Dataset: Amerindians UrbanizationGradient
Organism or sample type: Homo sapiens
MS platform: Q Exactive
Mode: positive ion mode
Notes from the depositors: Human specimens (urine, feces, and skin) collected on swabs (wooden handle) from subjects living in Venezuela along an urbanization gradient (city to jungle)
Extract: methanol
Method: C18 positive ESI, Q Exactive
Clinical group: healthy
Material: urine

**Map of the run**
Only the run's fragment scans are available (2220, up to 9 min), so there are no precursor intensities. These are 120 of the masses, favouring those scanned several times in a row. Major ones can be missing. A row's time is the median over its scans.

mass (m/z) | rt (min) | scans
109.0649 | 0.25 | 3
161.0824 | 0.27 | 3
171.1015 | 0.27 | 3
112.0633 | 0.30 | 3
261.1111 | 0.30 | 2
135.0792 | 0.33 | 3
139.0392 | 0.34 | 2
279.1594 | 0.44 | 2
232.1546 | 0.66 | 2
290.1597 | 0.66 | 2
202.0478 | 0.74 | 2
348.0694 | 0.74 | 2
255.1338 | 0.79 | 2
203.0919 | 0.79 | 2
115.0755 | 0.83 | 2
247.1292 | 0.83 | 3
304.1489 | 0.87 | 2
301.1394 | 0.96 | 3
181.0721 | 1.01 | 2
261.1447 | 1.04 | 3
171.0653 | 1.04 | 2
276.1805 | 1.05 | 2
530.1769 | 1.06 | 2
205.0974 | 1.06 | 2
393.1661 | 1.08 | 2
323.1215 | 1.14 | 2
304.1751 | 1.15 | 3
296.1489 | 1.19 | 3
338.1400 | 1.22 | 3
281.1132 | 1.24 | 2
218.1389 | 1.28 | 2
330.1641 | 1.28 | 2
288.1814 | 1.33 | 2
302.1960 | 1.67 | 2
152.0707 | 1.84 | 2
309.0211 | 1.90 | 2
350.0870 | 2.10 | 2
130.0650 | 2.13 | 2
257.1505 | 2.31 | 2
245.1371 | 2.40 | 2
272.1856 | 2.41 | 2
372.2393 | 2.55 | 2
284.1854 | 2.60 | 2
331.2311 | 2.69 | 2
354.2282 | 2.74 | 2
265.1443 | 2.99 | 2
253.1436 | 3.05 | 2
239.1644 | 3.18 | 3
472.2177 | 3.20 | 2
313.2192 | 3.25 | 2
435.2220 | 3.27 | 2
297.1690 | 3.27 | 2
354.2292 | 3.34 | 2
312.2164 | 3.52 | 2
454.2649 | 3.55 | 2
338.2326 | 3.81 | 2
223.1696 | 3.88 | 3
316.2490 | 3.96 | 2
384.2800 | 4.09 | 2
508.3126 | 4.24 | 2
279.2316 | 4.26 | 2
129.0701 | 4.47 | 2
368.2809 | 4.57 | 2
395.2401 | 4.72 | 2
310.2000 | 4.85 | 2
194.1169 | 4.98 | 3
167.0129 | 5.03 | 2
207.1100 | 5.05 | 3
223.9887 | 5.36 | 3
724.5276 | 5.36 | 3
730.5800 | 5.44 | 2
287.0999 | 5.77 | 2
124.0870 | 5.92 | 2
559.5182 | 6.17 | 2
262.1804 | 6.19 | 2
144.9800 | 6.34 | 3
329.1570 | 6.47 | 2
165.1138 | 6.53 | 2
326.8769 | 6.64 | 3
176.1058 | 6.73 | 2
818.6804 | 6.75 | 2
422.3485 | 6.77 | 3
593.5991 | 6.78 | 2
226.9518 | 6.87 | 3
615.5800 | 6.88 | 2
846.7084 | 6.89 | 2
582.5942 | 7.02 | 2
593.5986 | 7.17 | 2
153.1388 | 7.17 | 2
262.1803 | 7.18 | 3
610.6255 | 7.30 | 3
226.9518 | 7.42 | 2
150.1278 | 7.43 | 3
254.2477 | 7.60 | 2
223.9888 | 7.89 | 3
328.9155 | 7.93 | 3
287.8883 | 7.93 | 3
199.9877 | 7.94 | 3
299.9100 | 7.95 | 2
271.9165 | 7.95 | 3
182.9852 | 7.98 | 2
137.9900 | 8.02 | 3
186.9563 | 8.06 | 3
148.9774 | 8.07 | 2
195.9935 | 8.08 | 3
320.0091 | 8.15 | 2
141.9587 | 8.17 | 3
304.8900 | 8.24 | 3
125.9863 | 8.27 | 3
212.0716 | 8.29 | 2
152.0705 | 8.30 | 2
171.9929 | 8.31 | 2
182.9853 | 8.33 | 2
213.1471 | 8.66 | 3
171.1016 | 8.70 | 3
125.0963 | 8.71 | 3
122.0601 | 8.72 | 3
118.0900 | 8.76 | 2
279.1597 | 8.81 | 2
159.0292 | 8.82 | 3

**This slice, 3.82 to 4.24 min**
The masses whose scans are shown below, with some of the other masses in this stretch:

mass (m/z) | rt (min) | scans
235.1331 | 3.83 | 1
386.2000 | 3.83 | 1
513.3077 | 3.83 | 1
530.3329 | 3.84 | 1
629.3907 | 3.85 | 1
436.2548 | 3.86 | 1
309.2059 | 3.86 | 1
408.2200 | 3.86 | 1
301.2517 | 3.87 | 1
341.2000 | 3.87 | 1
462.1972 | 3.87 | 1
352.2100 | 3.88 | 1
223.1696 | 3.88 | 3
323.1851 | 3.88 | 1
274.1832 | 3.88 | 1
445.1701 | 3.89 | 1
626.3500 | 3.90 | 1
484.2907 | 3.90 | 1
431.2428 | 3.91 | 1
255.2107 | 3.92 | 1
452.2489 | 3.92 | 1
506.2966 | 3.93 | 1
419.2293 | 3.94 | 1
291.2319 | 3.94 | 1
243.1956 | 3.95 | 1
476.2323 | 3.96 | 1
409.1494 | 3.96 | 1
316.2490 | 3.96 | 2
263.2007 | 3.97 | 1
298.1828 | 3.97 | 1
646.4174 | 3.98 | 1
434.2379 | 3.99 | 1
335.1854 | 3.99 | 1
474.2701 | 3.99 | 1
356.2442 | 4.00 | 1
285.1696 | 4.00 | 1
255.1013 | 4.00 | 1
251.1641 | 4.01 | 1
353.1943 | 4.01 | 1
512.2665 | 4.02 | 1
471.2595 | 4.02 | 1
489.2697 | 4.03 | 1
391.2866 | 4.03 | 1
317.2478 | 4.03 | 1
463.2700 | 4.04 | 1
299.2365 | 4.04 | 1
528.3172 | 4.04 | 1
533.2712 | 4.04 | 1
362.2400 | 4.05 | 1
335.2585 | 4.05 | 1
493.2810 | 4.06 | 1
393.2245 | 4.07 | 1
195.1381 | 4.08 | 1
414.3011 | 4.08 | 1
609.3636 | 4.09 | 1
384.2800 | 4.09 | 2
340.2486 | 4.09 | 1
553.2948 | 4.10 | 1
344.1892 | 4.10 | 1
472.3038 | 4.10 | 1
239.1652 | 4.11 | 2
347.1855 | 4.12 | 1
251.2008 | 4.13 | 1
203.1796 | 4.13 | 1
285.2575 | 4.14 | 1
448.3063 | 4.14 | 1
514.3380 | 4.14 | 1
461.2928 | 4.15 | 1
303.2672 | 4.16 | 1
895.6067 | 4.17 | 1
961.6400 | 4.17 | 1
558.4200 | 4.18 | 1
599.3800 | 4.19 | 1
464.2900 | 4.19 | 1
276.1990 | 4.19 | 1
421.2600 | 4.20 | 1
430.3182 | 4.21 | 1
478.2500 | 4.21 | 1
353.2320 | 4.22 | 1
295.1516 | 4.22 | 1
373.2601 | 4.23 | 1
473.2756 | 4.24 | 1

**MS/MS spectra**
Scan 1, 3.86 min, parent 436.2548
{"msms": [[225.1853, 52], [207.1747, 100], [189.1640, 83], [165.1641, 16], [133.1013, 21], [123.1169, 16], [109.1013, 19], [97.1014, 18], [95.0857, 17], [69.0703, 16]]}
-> Likely formula C20H34O9 ([M+NH4]+, ion C20H38NO9+).
Assigned peaks:
69.0703 C5H9+
95.0857 C7H11+
97.1014 C7H13+
109.1013 C8H13+
123.1169 C9H15+
133.1013 C10H13+
165.1641 C12H21+
189.1640 C14H21+
207.1747 C14H23O+
225.1853 C14H25O2+

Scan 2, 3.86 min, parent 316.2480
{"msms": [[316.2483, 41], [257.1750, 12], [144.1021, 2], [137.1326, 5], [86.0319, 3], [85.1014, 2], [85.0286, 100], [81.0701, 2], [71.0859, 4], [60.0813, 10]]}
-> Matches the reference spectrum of CAR 10:0: C17H33NO4, ion [M+H]+.
Assigned peaks:
60.0813 C3H10N+
71.0859 C5H11+
81.0701 C6H9+
85.0286 C4H5O2+
85.1014 C6H13+
144.1021 C7H14NO2+
257.1750 C14H25O4+ (loss of C3H9N)
316.2483 C17H34NO4+ (precursor)

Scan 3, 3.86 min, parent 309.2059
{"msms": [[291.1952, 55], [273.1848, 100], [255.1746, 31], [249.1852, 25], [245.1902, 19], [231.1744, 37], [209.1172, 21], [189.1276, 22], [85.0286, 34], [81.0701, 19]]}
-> The ion is C18H29O4+.
Assigned peaks:
81.0701 C6H9+
85.0286 C4H5O2+
189.1276 C13H17O+
209.1172 C12H17O3+
231.1744 C16H23O+ (loss of C2H6O3)
245.1902 C17H25O+ (loss of CH2O2 + H2O)
249.1852 C16H25O2+ (loss of C2H4O2)
255.1746 C18H23O+ (loss of 3 H2O)
273.1848 C18H25O2+ (loss of 2 H2O)
291.1952 C18H27O3+ (loss of H2O)

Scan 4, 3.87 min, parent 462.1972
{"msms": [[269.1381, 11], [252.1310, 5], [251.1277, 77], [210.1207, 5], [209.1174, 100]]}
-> Likely formula C20H28O11 ([M+NH4]+, ion C20H32NO11+).
Assigned peaks:
209.1174 C12H17O3+
251.1277 C14H19O4+
269.1381 C14H21O5+

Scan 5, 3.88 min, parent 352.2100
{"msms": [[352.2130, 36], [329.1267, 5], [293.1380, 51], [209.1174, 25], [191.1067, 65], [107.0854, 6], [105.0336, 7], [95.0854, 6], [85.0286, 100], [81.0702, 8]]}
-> The ion is C19H30NO5+.
Assigned peaks:
81.0702 C6H9+
85.0286 C4H5O2+
95.0854 C7H11+
105.0336 C7H5O+
107.0854 C8H11+
191.1067 C12H15O2+
209.1174 C12H17O3+
293.1380 C16H21O5+ (loss of C3H9N)
352.2130 C19H30NO5+ (precursor)

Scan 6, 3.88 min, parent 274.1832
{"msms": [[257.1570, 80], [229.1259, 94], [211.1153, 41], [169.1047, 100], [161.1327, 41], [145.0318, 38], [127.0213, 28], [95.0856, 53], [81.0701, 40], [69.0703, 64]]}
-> The ion is C14H28NO2S+.
Assigned peaks:
69.0703 C5H9+
81.0701 C6H9+
95.0856 C7H11+
127.0213 C6H7OS+
145.0318 C6H9O2S+
161.1327 C12H17+
169.1047 C10H17S+
211.1153 C12H19OS+
229.1259 C12H21O2S+ (loss of C2H7N)
257.1570 C14H25O2S+ (loss of NH3)

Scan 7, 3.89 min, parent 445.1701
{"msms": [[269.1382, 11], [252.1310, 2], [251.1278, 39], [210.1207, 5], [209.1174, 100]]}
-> Comes out with scan 4, and the two masses fit one molecule, C20H28O11, as [M+NH4]+ there and [M+H]+ here. The ion is then C20H29O11+.
Assigned peaks:
209.1174 C12H17O3+
251.1278 C14H19O4+
269.1382 C14H21O5+
Ranked candidates for C20H28O11 [M+H]+:
CCCCCc1oc(CCC(=O)OC2OC(C(=O)O)C(O)C(O)C2O)c(C(=O)O)c1C (in silico), p=0.11
other, p=0.89

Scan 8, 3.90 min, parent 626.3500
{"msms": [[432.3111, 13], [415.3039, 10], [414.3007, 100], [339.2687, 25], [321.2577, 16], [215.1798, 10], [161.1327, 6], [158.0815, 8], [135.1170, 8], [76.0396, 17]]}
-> Likely formula C32H51NO11 ([M+H]+, ion C32H52NO11+).
Assigned peaks:
76.0396 C2H6NO2+
135.1170 C10H15+
158.0815 C7H12NO3+
161.1327 C12H17+
215.1798 C16H23+
321.2577 C24H33+
339.2687 C24H35O+
414.3007 C26H40NO3+
432.3111 C26H42NO4+
Ranked candidates for C32H51NO11 [M+H]+:
Glycochenodeoxycholic acid 3-glucuronide, CC(CCC(=O)NCC(=O)O)C1CCC2C3C(O)CC4CC(OC5OC(C(=O)O)C(O)C(O)C5O)CCC4(C)C3CCC12C, p=0.17
CC(CCC(=O)NCC(=O)O)C1CCC2C3CCC4CC(OC5OC(C(=O)O)C(O)C(O)C5O)CCC4(C)C3CC(O)C12C (in silico), p=0.12
other, p=0.71

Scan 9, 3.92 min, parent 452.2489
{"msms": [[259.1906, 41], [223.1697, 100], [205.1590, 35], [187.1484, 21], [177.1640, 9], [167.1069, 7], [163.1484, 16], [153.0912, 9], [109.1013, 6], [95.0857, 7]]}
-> Likely formula C20H34O10 ([M+NH4]+, ion C20H38NO10+). Class: Fatty Acyls.
Assigned peaks:
95.0857 C7H11+
109.1013 C8H13+
153.0912 C9H13O2+
163.1484 C12H19+
167.1069 C10H15O2+
177.1640 C13H21+
187.1484 C14H19+
205.1590 C14H21O+
223.1697 C14H23O2+
259.1906 C14H27O4+

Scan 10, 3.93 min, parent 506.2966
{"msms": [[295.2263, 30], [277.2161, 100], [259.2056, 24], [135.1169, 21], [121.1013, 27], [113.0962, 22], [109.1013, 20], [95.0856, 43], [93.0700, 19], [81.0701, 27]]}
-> Likely formula C24H40O10 ([M+NH4]+, ion C24H44NO10+).
Assigned peaks:
81.0701 C6H9+
93.0700 C7H9+
95.0856 C7H11+
109.1013 C8H13+
113.0962 C7H13O+
121.1013 C9H13+
135.1169 C10H15+
259.2056 C18H27O+
277.2161 C18H29O2+
295.2263 C18H31O3+

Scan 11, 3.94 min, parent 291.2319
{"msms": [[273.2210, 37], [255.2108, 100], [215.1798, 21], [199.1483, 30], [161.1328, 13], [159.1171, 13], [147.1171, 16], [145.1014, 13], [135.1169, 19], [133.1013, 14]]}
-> The ion is C19H31O2+.
Assigned peaks:
133.1013 C10H13+
135.1169 C10H15+
145.1014 C11H13+
147.1171 C11H15+
159.1171 C12H15+
161.1328 C12H17+
215.1798 C16H23+ (loss of C3H8O2)
255.2108 C19H27+ (loss of 2 H2O)
273.2210 C19H29O+ (loss of H2O)

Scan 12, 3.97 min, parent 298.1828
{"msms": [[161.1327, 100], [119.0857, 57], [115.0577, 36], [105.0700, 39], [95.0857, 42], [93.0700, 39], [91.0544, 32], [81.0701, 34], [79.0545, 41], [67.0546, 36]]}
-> Level 4: C16H28NO2S+.
Assigned peaks:
67.0546 C5H7+
79.0545 C6H7+
81.0701 C6H9+
91.0544 C7H7+
93.0700 C7H9+
95.0857 C7H11+
105.0700 C8H9+
115.0577 C6H11S+
119.0857 C9H11+
161.1327 C12H17+

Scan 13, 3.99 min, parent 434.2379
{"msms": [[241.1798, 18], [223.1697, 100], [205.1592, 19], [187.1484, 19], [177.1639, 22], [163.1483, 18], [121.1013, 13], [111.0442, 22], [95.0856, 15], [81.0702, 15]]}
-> Likely formula C20H32O9 ([M+NH4]+, ion C20H36NO9+).
Assigned peaks:
81.0702 C6H9+
95.0856 C7H11+
111.0442 C6H7O2+
121.1013 C9H13+
163.1483 C12H19+
177.1639 C13H21+
187.1484 C14H19+
205.1592 C14H21O+
223.1697 C14H23O2+
241.1798 C14H25O3+

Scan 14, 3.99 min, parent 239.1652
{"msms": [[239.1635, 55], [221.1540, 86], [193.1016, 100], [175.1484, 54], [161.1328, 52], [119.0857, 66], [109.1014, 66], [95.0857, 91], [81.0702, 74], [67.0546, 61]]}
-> The ion is C14H23O3+.
Assigned peaks:
67.0546 C5H7+
81.0702 C6H9+
95.0857 C7H11+
109.1014 C8H13+
119.0857 C9H11+
161.1328 C12H17+ (loss of C2H6O3)
175.1484 C13H19+ (loss of CH2O2 + H2O)
221.1540 C14H21O2+ (loss of H2O)
239.1635 C14H23O3+ (precursor)

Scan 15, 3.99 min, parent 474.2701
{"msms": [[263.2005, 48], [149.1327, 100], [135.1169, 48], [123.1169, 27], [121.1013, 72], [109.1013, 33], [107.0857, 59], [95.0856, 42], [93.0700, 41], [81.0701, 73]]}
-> Likely formula C23H36O9 ([M+NH4]+, ion C23H40NO9+).
Assigned peaks:
81.0701 C6H9+
93.0700 C7H9+
95.0856 C7H11+
107.0857 C8H11+
109.1013 C8H13+
121.1013 C9H13+
123.1169 C9H15+
135.1169 C10H15+
149.1327 C11H17+
263.2005 C17H27O2+

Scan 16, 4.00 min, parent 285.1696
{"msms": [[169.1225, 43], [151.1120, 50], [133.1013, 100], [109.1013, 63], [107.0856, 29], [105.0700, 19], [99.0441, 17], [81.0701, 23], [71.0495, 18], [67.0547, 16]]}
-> Ion formula probably C15H25O5+.
Assigned peaks:
67.0547 C5H7+
71.0495 C4H7O+
81.0701 C6H9+
99.0441 C5H7O2+
105.0700 C8H9+
107.0856 C8H11+
109.1013 C8H13+
133.1013 C10H13+
151.1120 C10H15O+
169.1225 C10H17O2+

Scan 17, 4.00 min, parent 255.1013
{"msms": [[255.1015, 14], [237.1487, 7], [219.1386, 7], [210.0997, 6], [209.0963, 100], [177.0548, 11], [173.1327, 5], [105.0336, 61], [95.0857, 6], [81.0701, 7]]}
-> Likely Ketoprofen, CC(C(=O)O)c1cccc(C(=O)c2ccccc2)c1 (C16H14O3, [M+H]+).
Assigned peaks:
81.0701 C6H9+
105.0336 C7H5O+ benzoyl
177.0548 C10H9O3+ (*C(=O)c1cccc(C(C)C(=O)O)c1)
209.0963 C15H13O+ (loss of CH2O2)
255.1015 C16H15O3+ (precursor)
Ranked candidates for C16H14O3 [M+H]+:
Ketoprofen, CC(C(=O)O)c1cccc(C(=O)c2ccccc2)c1, p=0.72
other, p=0.28

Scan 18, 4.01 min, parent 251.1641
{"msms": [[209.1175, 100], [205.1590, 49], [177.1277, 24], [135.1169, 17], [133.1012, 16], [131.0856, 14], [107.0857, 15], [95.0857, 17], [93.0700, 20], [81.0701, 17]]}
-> The ion is C15H23O3+. Possibly formed in the source.
Assigned peaks:
81.0701 C6H9+
93.0700 C7H9+
95.0857 C7H11+
107.0857 C8H11+
131.0856 C10H11+
133.1012 C10H13+
135.1169 C10H15+
177.1277 C12H17O+ (loss of C3H6O2)
205.1590 C14H21O+ (loss of CH2O2)
209.1175 C12H17O3+ (loss of C3H6)

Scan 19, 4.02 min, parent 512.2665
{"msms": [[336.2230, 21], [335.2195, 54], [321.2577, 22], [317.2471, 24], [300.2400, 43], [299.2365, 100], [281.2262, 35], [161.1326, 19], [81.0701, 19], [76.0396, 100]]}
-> Small ions: 161.1326 C12H17+, 81.0701 C6H9+, 76.0396 C2H6NO2+. Formula: undetermined. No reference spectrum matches.

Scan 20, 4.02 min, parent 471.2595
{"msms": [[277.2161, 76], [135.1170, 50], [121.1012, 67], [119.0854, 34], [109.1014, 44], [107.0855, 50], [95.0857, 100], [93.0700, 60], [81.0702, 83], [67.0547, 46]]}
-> The ion is C24H39O9+.
Assigned peaks:
67.0547 C5H7+
81.0702 C6H9+
93.0700 C7H9+
95.0857 C7H11+
107.0855 C8H11+
109.1014 C8H13+
119.0854 C9H11+
121.1012 C9H13+
135.1170 C10H15+
277.2161 C18H29O2+

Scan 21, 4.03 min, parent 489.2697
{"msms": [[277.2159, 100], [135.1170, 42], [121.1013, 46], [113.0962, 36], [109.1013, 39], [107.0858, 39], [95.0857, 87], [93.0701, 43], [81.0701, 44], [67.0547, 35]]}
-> The ion is C24H41O10+.
Assigned peaks:
67.0547 C5H7+
81.0701 C6H9+
93.0701 C7H9+
95.0857 C7H11+
107.0858 C8H11+
109.1013 C8H13+
113.0962 C7H13O+
121.1013 C9H13+
135.1170 C10H15+
277.2159 C18H29O2+

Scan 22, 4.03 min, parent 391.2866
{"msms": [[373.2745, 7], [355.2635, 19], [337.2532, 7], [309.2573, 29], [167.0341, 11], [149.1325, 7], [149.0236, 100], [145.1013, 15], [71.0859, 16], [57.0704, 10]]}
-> The ion is C24H39O4+. Class: Steroids and steroid derivatives.
Assigned peaks:
57.0704 C4H9+
71.0859 C5H11+
145.1013 C11H13+
149.0236 C8H5O3+
149.1325 C11H17+
167.0341 C8H7O4+
309.2573 C23H33+
337.2532 C24H33O+ (loss of 3 H2O)
355.2635 C24H35O2+ (loss of 2 H2O)
373.2745 C24H37O3+ (loss of H2O)

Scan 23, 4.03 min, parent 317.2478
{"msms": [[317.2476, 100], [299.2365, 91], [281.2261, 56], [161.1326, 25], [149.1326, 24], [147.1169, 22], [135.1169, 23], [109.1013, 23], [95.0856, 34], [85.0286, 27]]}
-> The ion is C21H33O2+.
Assigned peaks:
85.0286 C4H5O2+
95.0856 C7H11+
109.1013 C8H13+
135.1169 C10H15+
147.1169 C11H15+
149.1326 C11H17+
161.1326 C12H17+
281.2261 C21H29+ (loss of 2 H2O)
299.2365 C21H31O+ (loss of H2O)
317.2476 C21H33O2+ (precursor)

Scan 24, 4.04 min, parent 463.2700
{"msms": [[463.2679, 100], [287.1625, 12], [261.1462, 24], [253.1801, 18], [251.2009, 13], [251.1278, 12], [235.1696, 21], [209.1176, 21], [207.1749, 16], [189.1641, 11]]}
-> Tentative formulas, best first: C27H35N4O3+ 0.52. The first would be C27H34N4O3 as [M+H]+. If C27H35N4O3+: assigned ions: 253.1801 C15H25O3+, 251.2009 C16H27O2+, 235.1696 C15H23O2+, 209.1176 C12H17O3+, 207.1749 C14H23O+, 189.1641 C14H21+. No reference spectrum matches.

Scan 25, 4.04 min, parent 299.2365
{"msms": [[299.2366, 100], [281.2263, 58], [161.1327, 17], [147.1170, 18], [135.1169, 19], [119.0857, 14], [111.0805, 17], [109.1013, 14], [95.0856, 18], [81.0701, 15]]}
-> The ion is C21H31O+.
Assigned peaks:
81.0701 C6H9+
95.0856 C7H11+
109.1013 C8H13+
111.0805 C7H11O+
119.0857 C9H11+
135.1169 C10H15+
147.1170 C11H15+
161.1327 C12H17+
281.2263 C21H29+ (loss of H2O)
299.2366 C21H31O+ (precursor)

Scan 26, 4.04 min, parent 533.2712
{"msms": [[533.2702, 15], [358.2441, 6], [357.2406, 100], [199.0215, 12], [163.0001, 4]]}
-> Likely formula C27H42O9 ([M+Na]+, ion C27H42NaO9+).
Assigned peaks:
199.0215 C6H8NaO6+
357.2406 C21H34NaO3+
533.2702 C27H42NaO9+ (precursor)
Ranked candidates for C27H42O9 [M+Na]+:
17alpha-hydroxypregnanolone glucuronide, CC(=O)C1(O)CCC2C3CCC4CC(OC5OC(C(=O)O)C(O)C(O)C5O)CCC4(C)C3CCC21C, p=0.08
CC12CCC(O)CC1CCC1C2CCC2(C)C(C(=O)COC3OC(C(=O)O)C(O)C(O)C3O)CCC12, p=0.06
other, p=0.86

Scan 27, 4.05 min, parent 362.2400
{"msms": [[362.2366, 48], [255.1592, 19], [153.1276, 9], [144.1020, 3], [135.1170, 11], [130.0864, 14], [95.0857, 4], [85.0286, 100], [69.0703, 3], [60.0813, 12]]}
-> Small ions: 153.1276 C10H17O+, 135.1170 C10H15+, 130.0864 C6H12NO2+, 85.0286 C4H5O2+, 60.0813 C3H10N+. Often a marker: 85.0286 (the acylcarnitine marker); isomers are possible. Formula: undetermined. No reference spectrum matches.

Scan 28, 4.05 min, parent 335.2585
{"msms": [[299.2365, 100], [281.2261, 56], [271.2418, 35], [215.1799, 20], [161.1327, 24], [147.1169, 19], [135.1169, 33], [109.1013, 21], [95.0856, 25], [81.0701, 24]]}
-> [M+H]+ of C21H34O3; a weak lead is 11-Keto-pregnanediol, CC(O)C1CCC2C3CCC4CC(O)CCC4(C)C3C(=O)CC12C or something close to it. Class: Steroids and steroid derivatives.
Assigned peaks:
81.0701 C6H9+
95.0856 C7H11+
109.1013 C8H13+
135.1169 C10H15+
147.1169 C11H15+
161.1327 C12H17+
215.1799 C16H23+
271.2418 C20H31+ (loss of CH2O2 + H2O)
281.2261 C21H29+ (loss of 3 H2O)
299.2365 C21H31O+ (loss of 2 H2O)
Ranked candidates for C21H34O3 [M+H]+:
11-Keto-pregnanediol, CC(O)C1CCC2C3CCC4CC(O)CCC4(C)C3C(=O)CC12C, p=0.10
other, p=0.90

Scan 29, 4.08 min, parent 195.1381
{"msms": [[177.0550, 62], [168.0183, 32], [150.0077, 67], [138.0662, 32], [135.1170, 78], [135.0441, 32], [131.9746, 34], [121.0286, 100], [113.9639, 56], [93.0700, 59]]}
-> Neutral losses: C2H4O2 to 135.1170. Small ions: 138.0662 C6H8N3O+, 135.1170 C10H15+, 93.0700 C7H9+. Formula: undetermined. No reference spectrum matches.

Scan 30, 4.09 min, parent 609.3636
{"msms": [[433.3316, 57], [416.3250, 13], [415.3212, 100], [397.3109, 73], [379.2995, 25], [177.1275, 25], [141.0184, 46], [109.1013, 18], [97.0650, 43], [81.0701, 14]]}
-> Likely formula C33H52O10 ([M+H]+, ion C33H53O10+).
Assigned peaks:
81.0701 C6H9+
97.0650 C6H9O+
109.1013 C8H13+
141.0184 C6H5O4+
177.1275 C12H17O+
379.2995 C27H39O+
397.3109 C27H41O2+
415.3212 C27H43O3+
433.3316 C27H45O4+

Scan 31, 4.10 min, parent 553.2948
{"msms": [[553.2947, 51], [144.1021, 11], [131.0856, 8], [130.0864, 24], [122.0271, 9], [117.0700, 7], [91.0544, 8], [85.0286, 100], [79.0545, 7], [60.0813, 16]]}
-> Small ions: 144.1021 C7H14NO2+, 131.0856 C10H11+, 130.0864 C6H12NO2+, 117.0700 C9H9+, 91.0544 C7H7+, 85.0286 C4H5O2+, 79.0545 C6H7+, 60.0813 C3H10N+. Often a marker: 85.0286 (the acylcarnitine marker); isomers are possible. Tentative formulas, best first: C28H45N2O7S+ 0.21. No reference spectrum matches.

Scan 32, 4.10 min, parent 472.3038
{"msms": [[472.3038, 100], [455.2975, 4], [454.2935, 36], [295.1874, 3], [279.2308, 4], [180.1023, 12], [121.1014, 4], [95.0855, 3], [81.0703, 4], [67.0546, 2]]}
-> Likely formula C26H43NO5 ([M+Na]+, ion C26H43NNaO5+).
Assigned peaks:
67.0546 C5H7+
81.0703 C6H9+
95.0855 C7H11+
121.1014 C9H13+
180.1023 C10H14NO2+
295.1874 C15H28NaO4+
454.2935 C26H41NNaO4+ (loss of H2O)
472.3038 C26H43NNaO5+ (precursor)

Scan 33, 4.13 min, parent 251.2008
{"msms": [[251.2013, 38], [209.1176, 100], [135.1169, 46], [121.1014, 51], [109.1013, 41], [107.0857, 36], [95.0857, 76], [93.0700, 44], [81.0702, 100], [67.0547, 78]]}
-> The ion is C16H27O2+.
Assigned peaks:
67.0547 C5H7+
81.0702 C6H9+
93.0700 C7H9+
95.0857 C7H11+
107.0857 C8H11+
109.1013 C8H13+
121.1014 C9H13+
135.1169 C10H15+
251.2013 C16H27O2+ (precursor)

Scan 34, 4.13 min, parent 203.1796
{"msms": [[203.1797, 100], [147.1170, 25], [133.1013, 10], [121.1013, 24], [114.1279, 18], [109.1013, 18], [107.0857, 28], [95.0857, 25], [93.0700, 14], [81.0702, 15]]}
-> Neutral losses: C4H8 to 147.1170. Small ions: 147.1170 C11H15+, 133.1013 C10H13+, 121.1013 C9H13+, 109.1013 C8H13+, 107.0857 C8H11+, 95.0857 C7H11+, 93.0700 C7H9+, 81.0702 C6H9+. Formula: undetermined. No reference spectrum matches.

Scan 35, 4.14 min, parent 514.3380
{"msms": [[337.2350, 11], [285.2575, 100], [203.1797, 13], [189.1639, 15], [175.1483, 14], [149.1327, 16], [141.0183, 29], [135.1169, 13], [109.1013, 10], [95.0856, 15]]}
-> [M+NH4]+ of C27H44O8; a weak lead is Pregnanediol glucuronide, CC(O)C1CCC2C3CCC4CC(OC5OC(C(=O)O)C(O)C(O)C5O)CCC4(C)C3CCC12C or something close to it.
Assigned peaks:
95.0856 C7H11+
109.1013 C8H13+
135.1169 C10H15+
141.0183 C6H5O4+
149.1327 C11H17+
175.1483 C13H19+
189.1639 C14H21+
203.1797 C15H23+
285.2575 C21H33+

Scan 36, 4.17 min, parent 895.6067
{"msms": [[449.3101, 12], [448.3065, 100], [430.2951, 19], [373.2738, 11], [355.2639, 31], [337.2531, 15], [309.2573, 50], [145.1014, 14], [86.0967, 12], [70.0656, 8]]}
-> Ion formula probably C52H83N2O10+.
Assigned peaks:
70.0656 C4H8N+
86.0967 C5H12N+
145.1014 C11H13+
309.2573 C23H33+
337.2531 C24H33O+
355.2639 C24H35O2+
373.2738 C24H37O3+
430.2951 C26H40NO4+
448.3065 C26H42NO5+

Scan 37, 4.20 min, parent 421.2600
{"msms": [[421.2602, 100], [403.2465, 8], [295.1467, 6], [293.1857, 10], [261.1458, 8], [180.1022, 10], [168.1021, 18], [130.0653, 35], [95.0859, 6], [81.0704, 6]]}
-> Ion formula probably C24H37O6+. This scan alone may not settle the call.

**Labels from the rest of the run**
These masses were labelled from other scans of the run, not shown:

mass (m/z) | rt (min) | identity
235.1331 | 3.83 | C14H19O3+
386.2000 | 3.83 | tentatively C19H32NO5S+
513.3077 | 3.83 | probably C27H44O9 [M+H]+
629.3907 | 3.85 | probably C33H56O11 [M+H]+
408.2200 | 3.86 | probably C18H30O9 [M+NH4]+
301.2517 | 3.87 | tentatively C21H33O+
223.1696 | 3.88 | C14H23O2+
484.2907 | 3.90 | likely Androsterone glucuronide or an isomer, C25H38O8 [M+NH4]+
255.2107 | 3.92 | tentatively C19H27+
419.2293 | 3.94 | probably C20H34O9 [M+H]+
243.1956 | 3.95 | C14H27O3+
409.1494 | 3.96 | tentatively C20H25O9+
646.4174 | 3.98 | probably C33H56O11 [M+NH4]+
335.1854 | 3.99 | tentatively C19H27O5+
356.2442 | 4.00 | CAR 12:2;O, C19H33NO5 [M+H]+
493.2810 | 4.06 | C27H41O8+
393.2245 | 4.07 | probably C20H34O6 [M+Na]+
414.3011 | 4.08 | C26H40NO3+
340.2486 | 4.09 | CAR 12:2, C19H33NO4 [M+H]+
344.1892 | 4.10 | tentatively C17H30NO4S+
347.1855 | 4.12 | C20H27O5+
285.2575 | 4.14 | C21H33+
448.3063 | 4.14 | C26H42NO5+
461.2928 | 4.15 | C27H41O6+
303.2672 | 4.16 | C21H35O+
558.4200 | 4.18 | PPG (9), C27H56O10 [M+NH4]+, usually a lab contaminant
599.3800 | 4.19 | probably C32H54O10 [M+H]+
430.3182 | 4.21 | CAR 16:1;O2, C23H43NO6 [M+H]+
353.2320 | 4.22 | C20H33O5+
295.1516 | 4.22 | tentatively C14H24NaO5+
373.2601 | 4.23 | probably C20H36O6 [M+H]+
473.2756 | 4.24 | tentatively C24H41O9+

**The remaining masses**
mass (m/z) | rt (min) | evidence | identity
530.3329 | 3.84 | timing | probably [M+NH4]+ of the molecule that gives 513.3077 (C27H44O9)
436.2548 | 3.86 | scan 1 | probably C20H34O9 [M+NH4]+
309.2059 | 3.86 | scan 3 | C18H29O4+
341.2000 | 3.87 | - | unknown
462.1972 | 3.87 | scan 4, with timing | probably [M+NH4]+ of the molecule that gives 445.1701 (C20H28O11)
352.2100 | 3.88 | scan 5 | C19H30NO5+
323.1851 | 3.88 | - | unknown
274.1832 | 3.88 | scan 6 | C14H28NO2S+
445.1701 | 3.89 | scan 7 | probably C20H28O11 [M+H]+
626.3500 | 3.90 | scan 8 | probably C32H51NO11 [M+H]+
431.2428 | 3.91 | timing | probably [M+H-2H2O]+ of the molecule that gives 484.2907 (likely Androsterone glucuronide or an isomer)
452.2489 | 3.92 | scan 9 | probably C20H34O10 [M+NH4]+
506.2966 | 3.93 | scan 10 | probably C24H40O10 [M+NH4]+
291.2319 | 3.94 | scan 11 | C19H31O2+
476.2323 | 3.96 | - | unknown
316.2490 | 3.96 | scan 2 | putatively CAR 10:0, C17H33NO4 [M+H]+
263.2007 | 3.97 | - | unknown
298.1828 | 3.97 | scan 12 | C16H28NO2S+
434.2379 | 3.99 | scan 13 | probably C20H32O9 [M+NH4]+
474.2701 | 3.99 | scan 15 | probably C23H36O9 [M+NH4]+
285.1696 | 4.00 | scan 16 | tentatively C15H25O5+
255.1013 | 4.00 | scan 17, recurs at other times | likely Ketoprofen, C16H14O3 [M+H]+ (perhaps background, or a peak's tail)
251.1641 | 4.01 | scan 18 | C15H23O3+
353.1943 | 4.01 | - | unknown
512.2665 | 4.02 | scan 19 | unknown
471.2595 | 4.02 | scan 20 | C24H39O9+
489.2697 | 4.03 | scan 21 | C24H41O10+
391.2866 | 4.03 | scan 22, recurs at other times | C24H39O4+ (perhaps background, or a peak's tail)
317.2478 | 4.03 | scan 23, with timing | probably [M+H-H2O]+ of the molecule that gives 335.2585 (tentatively 11-Keto-pregnanediol or an isomer)
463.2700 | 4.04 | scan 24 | unknown
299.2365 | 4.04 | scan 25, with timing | probably [M+H-2H2O]+ of the molecule that gives 335.2585 (tentatively 11-Keto-pregnanediol or an isomer)
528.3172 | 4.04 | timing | probably [M+NH4]+ of the molecule that gives 533.2712 (C27H42O9)
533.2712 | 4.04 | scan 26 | probably C27H42O9 [M+Na]+
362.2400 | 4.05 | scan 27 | unknown
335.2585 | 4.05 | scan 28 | tentatively 11-Keto-pregnanediol or an isomer, C21H34O3 [M+H]+
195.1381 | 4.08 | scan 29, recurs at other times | unknown (perhaps background, or a peak's tail)
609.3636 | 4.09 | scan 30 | probably C33H52O10 [M+H]+
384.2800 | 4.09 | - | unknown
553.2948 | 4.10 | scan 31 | unknown
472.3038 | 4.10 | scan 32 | probably C26H43NO5 [M+Na]+
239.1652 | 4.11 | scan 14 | C14H23O3+
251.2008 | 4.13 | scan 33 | C16H27O2+
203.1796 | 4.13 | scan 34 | unknown
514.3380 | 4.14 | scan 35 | tentatively Pregnanediol glucuronide or an isomer, C27H44O8 [M+NH4]+
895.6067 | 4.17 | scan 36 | tentatively C52H83N2O10+
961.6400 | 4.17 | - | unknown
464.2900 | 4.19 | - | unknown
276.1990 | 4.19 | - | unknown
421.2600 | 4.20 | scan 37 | tentatively C24H37O6+
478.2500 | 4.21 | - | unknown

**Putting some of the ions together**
- At 3.83 min, 2 masses probably come from one molecule, C27H44O9: 513.3077 [M+H]+ and 530.3329 [M+NH4]+.
- At 3.89 min, 2 masses probably come from one molecule, C20H28O11: 445.1701 [M+H]+ and 462.1972 [M+NH4]+.
- At 3.90 min, 2 masses probably come from one molecule, likely Androsterone glucuronide or an isomer (C25H38O8): 484.2907 [M+NH4]+ and 431.2428 [M+H-2H2O]+.
- At 4.04 min, 2 masses probably come from one molecule, C27H42O9: 533.2712 [M+Na]+ and 528.3172 [M+NH4]+.
- At 4.05 min, 3 masses probably come from one molecule, tentatively 11-Keto-pregnanediol or an isomer (C21H34O3): 335.2585 [M+H]+, 317.2478 [M+H-H2O]+ and 299.2365 [M+H-2H2O]+.